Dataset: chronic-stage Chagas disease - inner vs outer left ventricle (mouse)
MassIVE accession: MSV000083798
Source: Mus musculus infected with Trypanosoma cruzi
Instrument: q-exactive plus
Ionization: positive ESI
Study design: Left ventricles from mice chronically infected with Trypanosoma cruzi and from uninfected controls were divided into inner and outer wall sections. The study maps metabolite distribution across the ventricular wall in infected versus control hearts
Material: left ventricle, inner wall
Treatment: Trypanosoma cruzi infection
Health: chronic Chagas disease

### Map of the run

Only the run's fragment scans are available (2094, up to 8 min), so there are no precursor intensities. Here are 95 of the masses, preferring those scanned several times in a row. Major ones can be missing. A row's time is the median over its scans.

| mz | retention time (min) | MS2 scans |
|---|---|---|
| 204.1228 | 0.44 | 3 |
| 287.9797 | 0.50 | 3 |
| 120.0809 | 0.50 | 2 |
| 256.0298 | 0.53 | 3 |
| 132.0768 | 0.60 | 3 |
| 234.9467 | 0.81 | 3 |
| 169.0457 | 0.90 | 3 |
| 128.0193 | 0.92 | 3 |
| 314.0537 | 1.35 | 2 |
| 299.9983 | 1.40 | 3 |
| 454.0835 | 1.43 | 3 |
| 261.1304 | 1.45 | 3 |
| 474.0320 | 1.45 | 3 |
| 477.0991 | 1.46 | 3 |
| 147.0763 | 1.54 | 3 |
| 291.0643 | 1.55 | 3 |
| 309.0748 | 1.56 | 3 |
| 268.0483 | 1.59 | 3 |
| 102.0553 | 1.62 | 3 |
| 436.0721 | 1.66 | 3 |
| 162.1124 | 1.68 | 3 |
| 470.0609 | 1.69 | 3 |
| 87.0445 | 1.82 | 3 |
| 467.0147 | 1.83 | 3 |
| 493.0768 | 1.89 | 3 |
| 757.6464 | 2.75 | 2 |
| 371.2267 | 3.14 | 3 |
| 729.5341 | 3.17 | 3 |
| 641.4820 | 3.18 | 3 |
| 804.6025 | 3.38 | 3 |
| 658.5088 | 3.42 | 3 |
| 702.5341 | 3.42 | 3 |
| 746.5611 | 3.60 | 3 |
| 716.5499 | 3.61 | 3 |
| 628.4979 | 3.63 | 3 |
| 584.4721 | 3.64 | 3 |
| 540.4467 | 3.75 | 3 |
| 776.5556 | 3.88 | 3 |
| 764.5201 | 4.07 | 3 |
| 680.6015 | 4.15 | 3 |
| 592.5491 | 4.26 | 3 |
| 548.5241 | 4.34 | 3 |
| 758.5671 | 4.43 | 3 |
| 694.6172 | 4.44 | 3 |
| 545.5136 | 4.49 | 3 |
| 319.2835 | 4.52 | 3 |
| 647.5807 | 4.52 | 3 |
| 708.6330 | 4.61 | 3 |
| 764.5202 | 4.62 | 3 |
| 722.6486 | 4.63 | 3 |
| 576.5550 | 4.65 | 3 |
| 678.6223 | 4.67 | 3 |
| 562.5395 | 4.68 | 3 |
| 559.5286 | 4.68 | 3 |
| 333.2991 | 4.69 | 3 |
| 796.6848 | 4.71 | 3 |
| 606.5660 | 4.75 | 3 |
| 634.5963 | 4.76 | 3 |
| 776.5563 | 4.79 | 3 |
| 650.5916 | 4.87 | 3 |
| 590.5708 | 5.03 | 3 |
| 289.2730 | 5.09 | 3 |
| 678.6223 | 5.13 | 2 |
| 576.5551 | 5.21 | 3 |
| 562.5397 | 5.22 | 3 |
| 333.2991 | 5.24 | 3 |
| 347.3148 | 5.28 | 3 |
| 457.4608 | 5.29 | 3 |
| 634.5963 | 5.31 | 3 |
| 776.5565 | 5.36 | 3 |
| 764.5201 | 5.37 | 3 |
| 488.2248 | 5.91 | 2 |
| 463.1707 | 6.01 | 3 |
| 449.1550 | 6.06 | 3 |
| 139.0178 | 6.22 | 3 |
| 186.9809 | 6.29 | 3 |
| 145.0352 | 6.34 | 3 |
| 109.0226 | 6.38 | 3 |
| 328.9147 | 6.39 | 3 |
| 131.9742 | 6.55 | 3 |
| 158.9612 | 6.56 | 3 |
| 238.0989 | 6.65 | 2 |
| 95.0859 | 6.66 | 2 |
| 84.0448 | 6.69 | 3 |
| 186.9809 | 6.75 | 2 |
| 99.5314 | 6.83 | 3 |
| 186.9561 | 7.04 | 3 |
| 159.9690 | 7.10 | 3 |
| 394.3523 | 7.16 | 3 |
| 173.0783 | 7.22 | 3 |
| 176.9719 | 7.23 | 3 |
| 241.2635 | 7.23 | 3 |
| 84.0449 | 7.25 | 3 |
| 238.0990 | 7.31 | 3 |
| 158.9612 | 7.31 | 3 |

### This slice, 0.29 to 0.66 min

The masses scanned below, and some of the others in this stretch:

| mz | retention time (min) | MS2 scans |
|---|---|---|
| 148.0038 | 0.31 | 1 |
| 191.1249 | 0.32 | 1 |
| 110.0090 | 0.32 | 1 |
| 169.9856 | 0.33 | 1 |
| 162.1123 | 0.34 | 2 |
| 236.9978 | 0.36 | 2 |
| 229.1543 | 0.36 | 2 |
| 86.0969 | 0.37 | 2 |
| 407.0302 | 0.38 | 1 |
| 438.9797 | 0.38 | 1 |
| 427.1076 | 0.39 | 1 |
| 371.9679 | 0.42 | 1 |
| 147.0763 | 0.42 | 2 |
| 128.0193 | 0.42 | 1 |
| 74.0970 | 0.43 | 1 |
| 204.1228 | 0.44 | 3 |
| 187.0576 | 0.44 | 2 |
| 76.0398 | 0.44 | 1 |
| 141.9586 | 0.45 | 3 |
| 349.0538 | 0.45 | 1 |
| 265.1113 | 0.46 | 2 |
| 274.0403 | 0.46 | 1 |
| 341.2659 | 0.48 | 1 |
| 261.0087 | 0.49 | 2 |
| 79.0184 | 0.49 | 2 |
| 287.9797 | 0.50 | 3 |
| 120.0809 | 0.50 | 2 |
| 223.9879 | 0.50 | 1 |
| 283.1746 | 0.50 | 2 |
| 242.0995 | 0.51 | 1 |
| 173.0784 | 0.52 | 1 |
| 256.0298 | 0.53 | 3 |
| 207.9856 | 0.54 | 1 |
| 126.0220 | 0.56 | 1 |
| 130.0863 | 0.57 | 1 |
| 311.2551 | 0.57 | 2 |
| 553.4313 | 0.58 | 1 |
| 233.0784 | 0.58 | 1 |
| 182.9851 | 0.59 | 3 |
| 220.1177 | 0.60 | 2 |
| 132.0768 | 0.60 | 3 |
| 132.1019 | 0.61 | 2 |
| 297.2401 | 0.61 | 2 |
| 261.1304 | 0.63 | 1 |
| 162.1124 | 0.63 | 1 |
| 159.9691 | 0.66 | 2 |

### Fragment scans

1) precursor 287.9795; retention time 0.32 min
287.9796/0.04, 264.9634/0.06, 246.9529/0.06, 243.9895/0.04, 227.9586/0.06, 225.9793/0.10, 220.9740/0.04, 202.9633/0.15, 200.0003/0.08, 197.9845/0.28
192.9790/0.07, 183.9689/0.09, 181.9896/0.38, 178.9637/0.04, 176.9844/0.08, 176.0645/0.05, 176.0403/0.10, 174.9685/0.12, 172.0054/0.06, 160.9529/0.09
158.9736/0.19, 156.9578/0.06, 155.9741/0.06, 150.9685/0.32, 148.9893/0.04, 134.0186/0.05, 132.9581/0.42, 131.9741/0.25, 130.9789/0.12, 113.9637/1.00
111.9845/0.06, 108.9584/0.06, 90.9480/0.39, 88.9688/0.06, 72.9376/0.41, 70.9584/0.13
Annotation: Likely inorganic or metal-containing ion. Estimated probability 0.80.

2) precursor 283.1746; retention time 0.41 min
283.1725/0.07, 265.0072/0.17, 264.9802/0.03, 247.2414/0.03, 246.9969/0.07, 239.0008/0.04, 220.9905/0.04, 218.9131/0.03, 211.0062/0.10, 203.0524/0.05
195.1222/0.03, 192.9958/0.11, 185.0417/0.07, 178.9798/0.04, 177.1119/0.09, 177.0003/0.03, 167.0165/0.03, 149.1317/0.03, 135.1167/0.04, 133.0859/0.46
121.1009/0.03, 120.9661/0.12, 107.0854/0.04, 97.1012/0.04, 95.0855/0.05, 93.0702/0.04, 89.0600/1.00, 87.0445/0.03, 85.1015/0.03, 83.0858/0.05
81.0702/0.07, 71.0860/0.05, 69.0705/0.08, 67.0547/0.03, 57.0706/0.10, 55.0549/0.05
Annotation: Tentatively Hexaethylene glycol, OCCOCCOCCOCCOCCOCCO (C12H26O7, [M+H]+). Estimated probability 0.56.
Peak formulas, by exact mass:
283.1725: precursor
95.0855: C7H11+
89.0600: C4H9O2+
83.0858: C6H11+
81.0702: C6H9+
71.0860: C5H11+
69.0705: C5H9+
57.0706: C4H9+
55.0549: C4H7+
Candidates for C12H26O7 [M+H]+, with the chance of each:
Hexaethylene glycol, OCCOCCOCCOCCOCCOCCO, p=0.56
COCC(O)COCCOCCOCC(O)COC, p=0.04
something else, p=0.40

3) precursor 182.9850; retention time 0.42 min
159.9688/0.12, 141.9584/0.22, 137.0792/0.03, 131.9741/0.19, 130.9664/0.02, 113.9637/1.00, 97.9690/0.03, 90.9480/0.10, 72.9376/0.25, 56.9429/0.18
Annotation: Likely inorganic or metal-containing ion. Estimated probability 0.80.

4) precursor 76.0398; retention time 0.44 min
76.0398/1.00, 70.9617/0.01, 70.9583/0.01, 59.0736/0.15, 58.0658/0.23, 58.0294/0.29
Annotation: Tentative composition C2H6NO2+.

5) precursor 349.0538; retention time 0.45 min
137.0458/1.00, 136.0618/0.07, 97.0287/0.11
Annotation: Tentatively Inosine-5'-monophosphate, O=c1nc[nH]c2c1ncn2C1OC(COP(=O)(O)O)C(O)C1O (C10H13N4O8P, [M+H]+). Estimated probability 0.68. Likely class: Purine nucleotides.
Peak formulas, by exact mass:
137.0458: C5H5N4O+
97.0287: C5H5O2+
Candidates for C10H13N4O8P [M+H]+, with the chance of each:
Inosine-5'-monophosphate, O=c1nc[nH]c2c1ncn2C1OC(COP(=O)(O)O)C(O)C1O, p=0.68
something else, p=0.32

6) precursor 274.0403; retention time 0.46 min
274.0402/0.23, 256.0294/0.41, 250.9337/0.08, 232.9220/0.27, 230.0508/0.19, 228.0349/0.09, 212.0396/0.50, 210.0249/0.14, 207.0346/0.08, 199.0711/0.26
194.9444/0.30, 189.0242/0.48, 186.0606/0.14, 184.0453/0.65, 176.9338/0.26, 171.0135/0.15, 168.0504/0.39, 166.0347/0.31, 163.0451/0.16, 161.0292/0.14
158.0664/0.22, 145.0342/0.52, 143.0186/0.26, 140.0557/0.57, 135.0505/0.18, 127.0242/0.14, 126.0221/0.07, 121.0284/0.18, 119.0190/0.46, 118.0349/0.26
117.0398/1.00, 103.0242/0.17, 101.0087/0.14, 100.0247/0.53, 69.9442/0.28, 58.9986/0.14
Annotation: Precursor loses H2O to 256.0294, CO2 to 230.0508, CH2O2 + H2O to 210.0249.

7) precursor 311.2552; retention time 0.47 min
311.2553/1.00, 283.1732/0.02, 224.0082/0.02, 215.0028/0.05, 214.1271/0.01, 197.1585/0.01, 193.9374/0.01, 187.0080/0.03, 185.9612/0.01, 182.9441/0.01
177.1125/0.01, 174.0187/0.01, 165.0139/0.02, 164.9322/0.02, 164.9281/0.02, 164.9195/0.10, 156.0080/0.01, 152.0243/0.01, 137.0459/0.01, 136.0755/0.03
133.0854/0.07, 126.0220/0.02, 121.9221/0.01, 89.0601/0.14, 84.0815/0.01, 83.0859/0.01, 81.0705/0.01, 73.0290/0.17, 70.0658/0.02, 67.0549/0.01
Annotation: Low-mass fragments fit 89.0601 C4H9O2+, 84.0815 C5H10N+, 83.0859 C6H11+, 81.0705 C6H9+, 73.0290 C3H5O2+, 70.0658 C4H8N+, 67.0549 C5H7+.

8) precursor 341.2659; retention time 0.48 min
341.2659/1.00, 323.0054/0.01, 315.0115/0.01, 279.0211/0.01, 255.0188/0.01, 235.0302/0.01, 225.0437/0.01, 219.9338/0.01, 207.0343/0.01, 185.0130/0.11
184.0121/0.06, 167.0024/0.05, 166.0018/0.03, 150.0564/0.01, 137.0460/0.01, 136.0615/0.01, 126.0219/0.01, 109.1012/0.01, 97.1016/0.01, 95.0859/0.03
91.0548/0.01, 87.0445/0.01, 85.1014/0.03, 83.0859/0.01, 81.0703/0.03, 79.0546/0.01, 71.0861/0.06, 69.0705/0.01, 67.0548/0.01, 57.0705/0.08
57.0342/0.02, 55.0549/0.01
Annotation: Low-mass fragments fit 137.0460 C5H5N4O+, 109.1012 C8H13+, 97.1016 C7H13+, 95.0859 C7H11+, 87.0445 C4H7O2+, 85.1014 C6H13+, 83.0859 C6H11+, 81.0703 C6H9+, 79.0546 C6H7+, 71.0861 C5H11+, 69.0705 C5H9+, 67.0548 C5H7+, 57.0705 C4H9+, 57.0342 C3H5O+, 55.0549 C4H7+.

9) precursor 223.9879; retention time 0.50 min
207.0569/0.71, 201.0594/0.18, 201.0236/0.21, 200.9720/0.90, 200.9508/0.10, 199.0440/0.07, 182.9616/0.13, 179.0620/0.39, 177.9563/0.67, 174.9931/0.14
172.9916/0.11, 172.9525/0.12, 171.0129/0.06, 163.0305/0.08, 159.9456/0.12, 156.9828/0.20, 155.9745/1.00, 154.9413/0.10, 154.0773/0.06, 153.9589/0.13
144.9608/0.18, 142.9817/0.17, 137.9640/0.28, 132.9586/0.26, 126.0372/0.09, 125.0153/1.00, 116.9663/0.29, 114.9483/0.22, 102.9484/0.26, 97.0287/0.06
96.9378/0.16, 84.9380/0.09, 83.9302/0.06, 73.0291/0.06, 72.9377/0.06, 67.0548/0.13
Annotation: Likely inorganic or metal-containing ion. A better scan would help confirm this. Estimated probability 0.78.

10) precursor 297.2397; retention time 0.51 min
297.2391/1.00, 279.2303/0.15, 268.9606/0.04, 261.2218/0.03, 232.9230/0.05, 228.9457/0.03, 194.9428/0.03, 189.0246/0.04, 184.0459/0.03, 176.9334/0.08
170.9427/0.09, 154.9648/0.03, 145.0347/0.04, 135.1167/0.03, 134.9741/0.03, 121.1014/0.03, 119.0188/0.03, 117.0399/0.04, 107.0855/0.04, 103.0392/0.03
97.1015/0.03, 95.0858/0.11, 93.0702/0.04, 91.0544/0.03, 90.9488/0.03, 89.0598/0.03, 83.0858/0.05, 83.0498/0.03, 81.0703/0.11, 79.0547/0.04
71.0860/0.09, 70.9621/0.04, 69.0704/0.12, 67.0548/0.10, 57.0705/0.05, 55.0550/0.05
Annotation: Tentative formulas, best first: C16H34NaO3+, score 0.15. Precursor loses H2O to 279.2303. Low-mass fragments fit 97.1015 C7H13+, 95.0858 C7H11+, 93.0702 C7H9+, 91.0544 C7H7+, 89.0598 C4H9O2+, 83.0858 C6H11+, 83.0498 C5H7O+, 81.0703 C6H9+, 79.0547 C6H7+, 71.0860 C5H11+, 69.0704 C5H9+, 67.0548 C5H7+, 57.0705 C4H9+, 55.0550 C4H7+.

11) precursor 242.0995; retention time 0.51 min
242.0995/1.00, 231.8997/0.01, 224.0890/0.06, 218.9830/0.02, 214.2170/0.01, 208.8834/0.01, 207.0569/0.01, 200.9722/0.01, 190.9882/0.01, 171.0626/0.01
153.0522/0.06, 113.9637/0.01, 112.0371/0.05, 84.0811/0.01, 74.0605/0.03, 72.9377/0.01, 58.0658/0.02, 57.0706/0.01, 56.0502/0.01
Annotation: [M+Na]+ of C9H17NO5, probably pantothenic acid, CC(C)(CO)C(O)C(=O)NCCC(=O)O. Estimated probability 0.79.
Peak formulas, by exact mass:
242.0995: precursor
224.0890: C9H15NNaO4+ (loss of H2O)
171.0626: C6H12NaO4+ (loss of C3H5NO)
153.0522: C6H10NaO3+ (loss of C3H7NO2)
112.0371: C3H7NNaO2+
84.0811: C5H10N+
74.0605: C3H8NO+
58.0658: C3H8N+
57.0706: C4H9+
56.0502: C3H6N+
Candidates for C9H17NO5 [M+Na]+, with the chance of each:
pantothenic acid, CC(C)(CO)C(O)C(=O)NCCC(=O)O, p=0.79
something else, p=0.21

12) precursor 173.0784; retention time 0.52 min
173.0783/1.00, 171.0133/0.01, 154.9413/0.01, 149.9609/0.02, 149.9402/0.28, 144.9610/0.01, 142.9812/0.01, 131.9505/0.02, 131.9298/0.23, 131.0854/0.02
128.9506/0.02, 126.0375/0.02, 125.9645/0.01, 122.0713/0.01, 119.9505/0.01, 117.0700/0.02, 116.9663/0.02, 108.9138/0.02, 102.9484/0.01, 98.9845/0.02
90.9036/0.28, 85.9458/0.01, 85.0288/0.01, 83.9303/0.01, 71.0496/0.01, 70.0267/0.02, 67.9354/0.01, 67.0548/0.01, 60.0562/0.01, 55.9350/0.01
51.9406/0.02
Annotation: Likely inorganic or metal-containing ion. Estimated probability 0.80.

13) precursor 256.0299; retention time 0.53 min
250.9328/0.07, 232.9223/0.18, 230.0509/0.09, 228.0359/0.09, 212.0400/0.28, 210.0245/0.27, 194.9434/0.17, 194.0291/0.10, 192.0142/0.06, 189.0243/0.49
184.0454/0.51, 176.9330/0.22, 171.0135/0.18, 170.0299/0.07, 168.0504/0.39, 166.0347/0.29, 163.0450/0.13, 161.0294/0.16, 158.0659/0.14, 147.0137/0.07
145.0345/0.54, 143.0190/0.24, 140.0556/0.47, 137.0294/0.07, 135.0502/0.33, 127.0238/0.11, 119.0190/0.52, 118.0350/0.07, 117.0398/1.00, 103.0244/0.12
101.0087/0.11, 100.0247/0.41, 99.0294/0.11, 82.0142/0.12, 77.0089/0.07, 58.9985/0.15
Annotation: Precursor loses CO2 to 212.0400, CH2O2 to 210.0245.

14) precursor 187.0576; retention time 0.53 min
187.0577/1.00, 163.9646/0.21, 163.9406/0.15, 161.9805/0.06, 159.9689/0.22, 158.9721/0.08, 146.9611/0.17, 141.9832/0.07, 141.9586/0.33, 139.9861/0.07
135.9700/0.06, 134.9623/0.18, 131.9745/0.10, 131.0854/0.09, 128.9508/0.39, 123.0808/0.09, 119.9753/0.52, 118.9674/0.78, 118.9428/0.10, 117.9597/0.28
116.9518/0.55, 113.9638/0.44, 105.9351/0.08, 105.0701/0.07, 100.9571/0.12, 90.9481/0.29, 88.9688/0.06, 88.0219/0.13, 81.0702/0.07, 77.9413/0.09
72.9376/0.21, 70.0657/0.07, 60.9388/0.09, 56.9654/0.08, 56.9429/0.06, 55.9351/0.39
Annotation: Likely inorganic or metal-containing ion. Estimated probability 0.80.

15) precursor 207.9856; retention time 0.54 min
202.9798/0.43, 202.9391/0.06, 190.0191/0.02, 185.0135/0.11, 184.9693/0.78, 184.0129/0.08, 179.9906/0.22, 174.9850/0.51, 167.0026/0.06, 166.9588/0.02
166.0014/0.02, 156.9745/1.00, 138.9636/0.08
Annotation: Likely inorganic or metal-containing ion. Estimated probability 0.80.

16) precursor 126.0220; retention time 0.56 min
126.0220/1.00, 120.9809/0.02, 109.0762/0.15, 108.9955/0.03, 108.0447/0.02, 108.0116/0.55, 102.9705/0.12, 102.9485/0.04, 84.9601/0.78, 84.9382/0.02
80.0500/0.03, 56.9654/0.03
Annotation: The ion is C2H8NO3S+.

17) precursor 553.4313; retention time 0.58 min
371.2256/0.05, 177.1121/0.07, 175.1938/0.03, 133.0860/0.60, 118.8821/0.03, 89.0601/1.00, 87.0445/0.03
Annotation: Ion C29H61O9+, likely [M+H]+ of C29H60O9; structure open. Estimated probability 0.82.
Peak formulas, by exact mass:
89.0601: C4H9O2+
Candidates for C29H60O9 [M+H]+, with the chance of each:
CCCCCCCCCCCC(C)OCCOCCOCCOCCOCCOCCOCCOCCO, p=0.14
CCCCCCCCCCCCCOCCOCCOCCOCCOCCOCCOCCOCCO, p=0.11
something else, p=0.75

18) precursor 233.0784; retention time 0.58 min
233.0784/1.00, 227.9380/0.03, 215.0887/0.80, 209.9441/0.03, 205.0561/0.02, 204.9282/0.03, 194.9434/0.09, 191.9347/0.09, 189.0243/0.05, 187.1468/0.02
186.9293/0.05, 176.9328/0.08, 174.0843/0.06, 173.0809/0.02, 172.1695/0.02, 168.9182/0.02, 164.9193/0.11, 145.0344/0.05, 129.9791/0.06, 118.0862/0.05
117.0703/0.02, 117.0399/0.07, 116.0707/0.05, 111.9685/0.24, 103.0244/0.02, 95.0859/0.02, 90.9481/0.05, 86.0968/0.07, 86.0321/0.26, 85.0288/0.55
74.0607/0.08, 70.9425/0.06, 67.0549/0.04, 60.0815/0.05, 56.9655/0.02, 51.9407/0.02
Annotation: Tentative composition C11H14NaO4+. This spectrum alone may not be enough to confirm it.

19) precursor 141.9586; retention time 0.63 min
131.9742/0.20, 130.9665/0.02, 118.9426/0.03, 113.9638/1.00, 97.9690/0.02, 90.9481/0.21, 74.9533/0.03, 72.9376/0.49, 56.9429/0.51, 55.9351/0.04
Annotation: Likely inorganic or metal-containing ion. Estimated probability 0.80.

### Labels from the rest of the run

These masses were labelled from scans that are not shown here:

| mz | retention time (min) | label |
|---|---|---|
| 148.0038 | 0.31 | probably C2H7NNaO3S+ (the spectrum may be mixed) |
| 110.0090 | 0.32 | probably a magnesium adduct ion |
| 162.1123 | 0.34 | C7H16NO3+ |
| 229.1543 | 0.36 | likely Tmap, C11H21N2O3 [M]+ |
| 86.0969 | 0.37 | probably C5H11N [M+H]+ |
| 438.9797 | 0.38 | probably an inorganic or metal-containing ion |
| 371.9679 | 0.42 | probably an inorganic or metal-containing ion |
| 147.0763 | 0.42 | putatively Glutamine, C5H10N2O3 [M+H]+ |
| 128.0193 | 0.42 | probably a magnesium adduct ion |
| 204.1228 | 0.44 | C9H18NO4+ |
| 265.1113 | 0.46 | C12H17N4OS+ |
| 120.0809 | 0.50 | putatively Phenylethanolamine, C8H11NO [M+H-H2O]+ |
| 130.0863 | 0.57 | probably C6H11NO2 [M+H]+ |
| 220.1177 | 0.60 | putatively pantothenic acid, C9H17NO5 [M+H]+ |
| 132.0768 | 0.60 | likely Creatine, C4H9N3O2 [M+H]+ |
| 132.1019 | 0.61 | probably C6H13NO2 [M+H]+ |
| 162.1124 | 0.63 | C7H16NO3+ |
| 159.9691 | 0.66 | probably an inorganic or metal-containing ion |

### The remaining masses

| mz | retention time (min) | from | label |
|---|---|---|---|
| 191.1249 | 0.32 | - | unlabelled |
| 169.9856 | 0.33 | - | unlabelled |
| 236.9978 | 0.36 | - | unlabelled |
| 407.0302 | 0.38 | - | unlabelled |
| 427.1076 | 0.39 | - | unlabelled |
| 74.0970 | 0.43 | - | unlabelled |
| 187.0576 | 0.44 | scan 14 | probably an inorganic or metal-containing ion |
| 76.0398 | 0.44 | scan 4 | tentatively C2H6NO2+ |
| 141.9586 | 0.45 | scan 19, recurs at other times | probably an inorganic or metal-containing ion (perhaps background, or a peak's tail) |
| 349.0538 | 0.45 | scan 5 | tentatively Inosine-5'-monophosphate, C10H13N4O8P [M+H]+ |
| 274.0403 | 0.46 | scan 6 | unlabelled |
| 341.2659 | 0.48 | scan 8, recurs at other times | unlabelled (perhaps background, or a peak's tail) |
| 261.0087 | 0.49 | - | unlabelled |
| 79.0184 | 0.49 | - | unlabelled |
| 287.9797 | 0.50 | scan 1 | probably an inorganic or metal-containing ion |
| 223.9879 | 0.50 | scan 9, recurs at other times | probably an inorganic or metal-containing ion (perhaps background, or a peak's tail) |
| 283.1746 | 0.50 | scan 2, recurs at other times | tentatively Hexaethylene glycol, C12H26O7 [M+H]+, usually a lab contaminant (perhaps background, or a peak's tail) |
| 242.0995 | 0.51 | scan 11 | likely pantothenic acid, C9H17NO5 [M+Na]+ |
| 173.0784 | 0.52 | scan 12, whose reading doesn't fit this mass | unlabelled |
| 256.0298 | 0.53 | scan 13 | unlabelled |
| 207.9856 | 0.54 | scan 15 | probably an inorganic or metal-containing ion |
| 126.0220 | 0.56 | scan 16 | probably C2H8NO3S+ |
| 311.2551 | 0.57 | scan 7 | unlabelled |
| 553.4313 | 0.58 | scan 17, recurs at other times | probably C29H60O9 [M+H]+ (perhaps background, or a peak's tail) |
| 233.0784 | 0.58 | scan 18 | tentatively C11H14NaO4+ |
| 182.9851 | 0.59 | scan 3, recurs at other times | probably an inorganic or metal-containing ion (perhaps background, or a peak's tail) |
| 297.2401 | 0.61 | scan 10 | unlabelled |
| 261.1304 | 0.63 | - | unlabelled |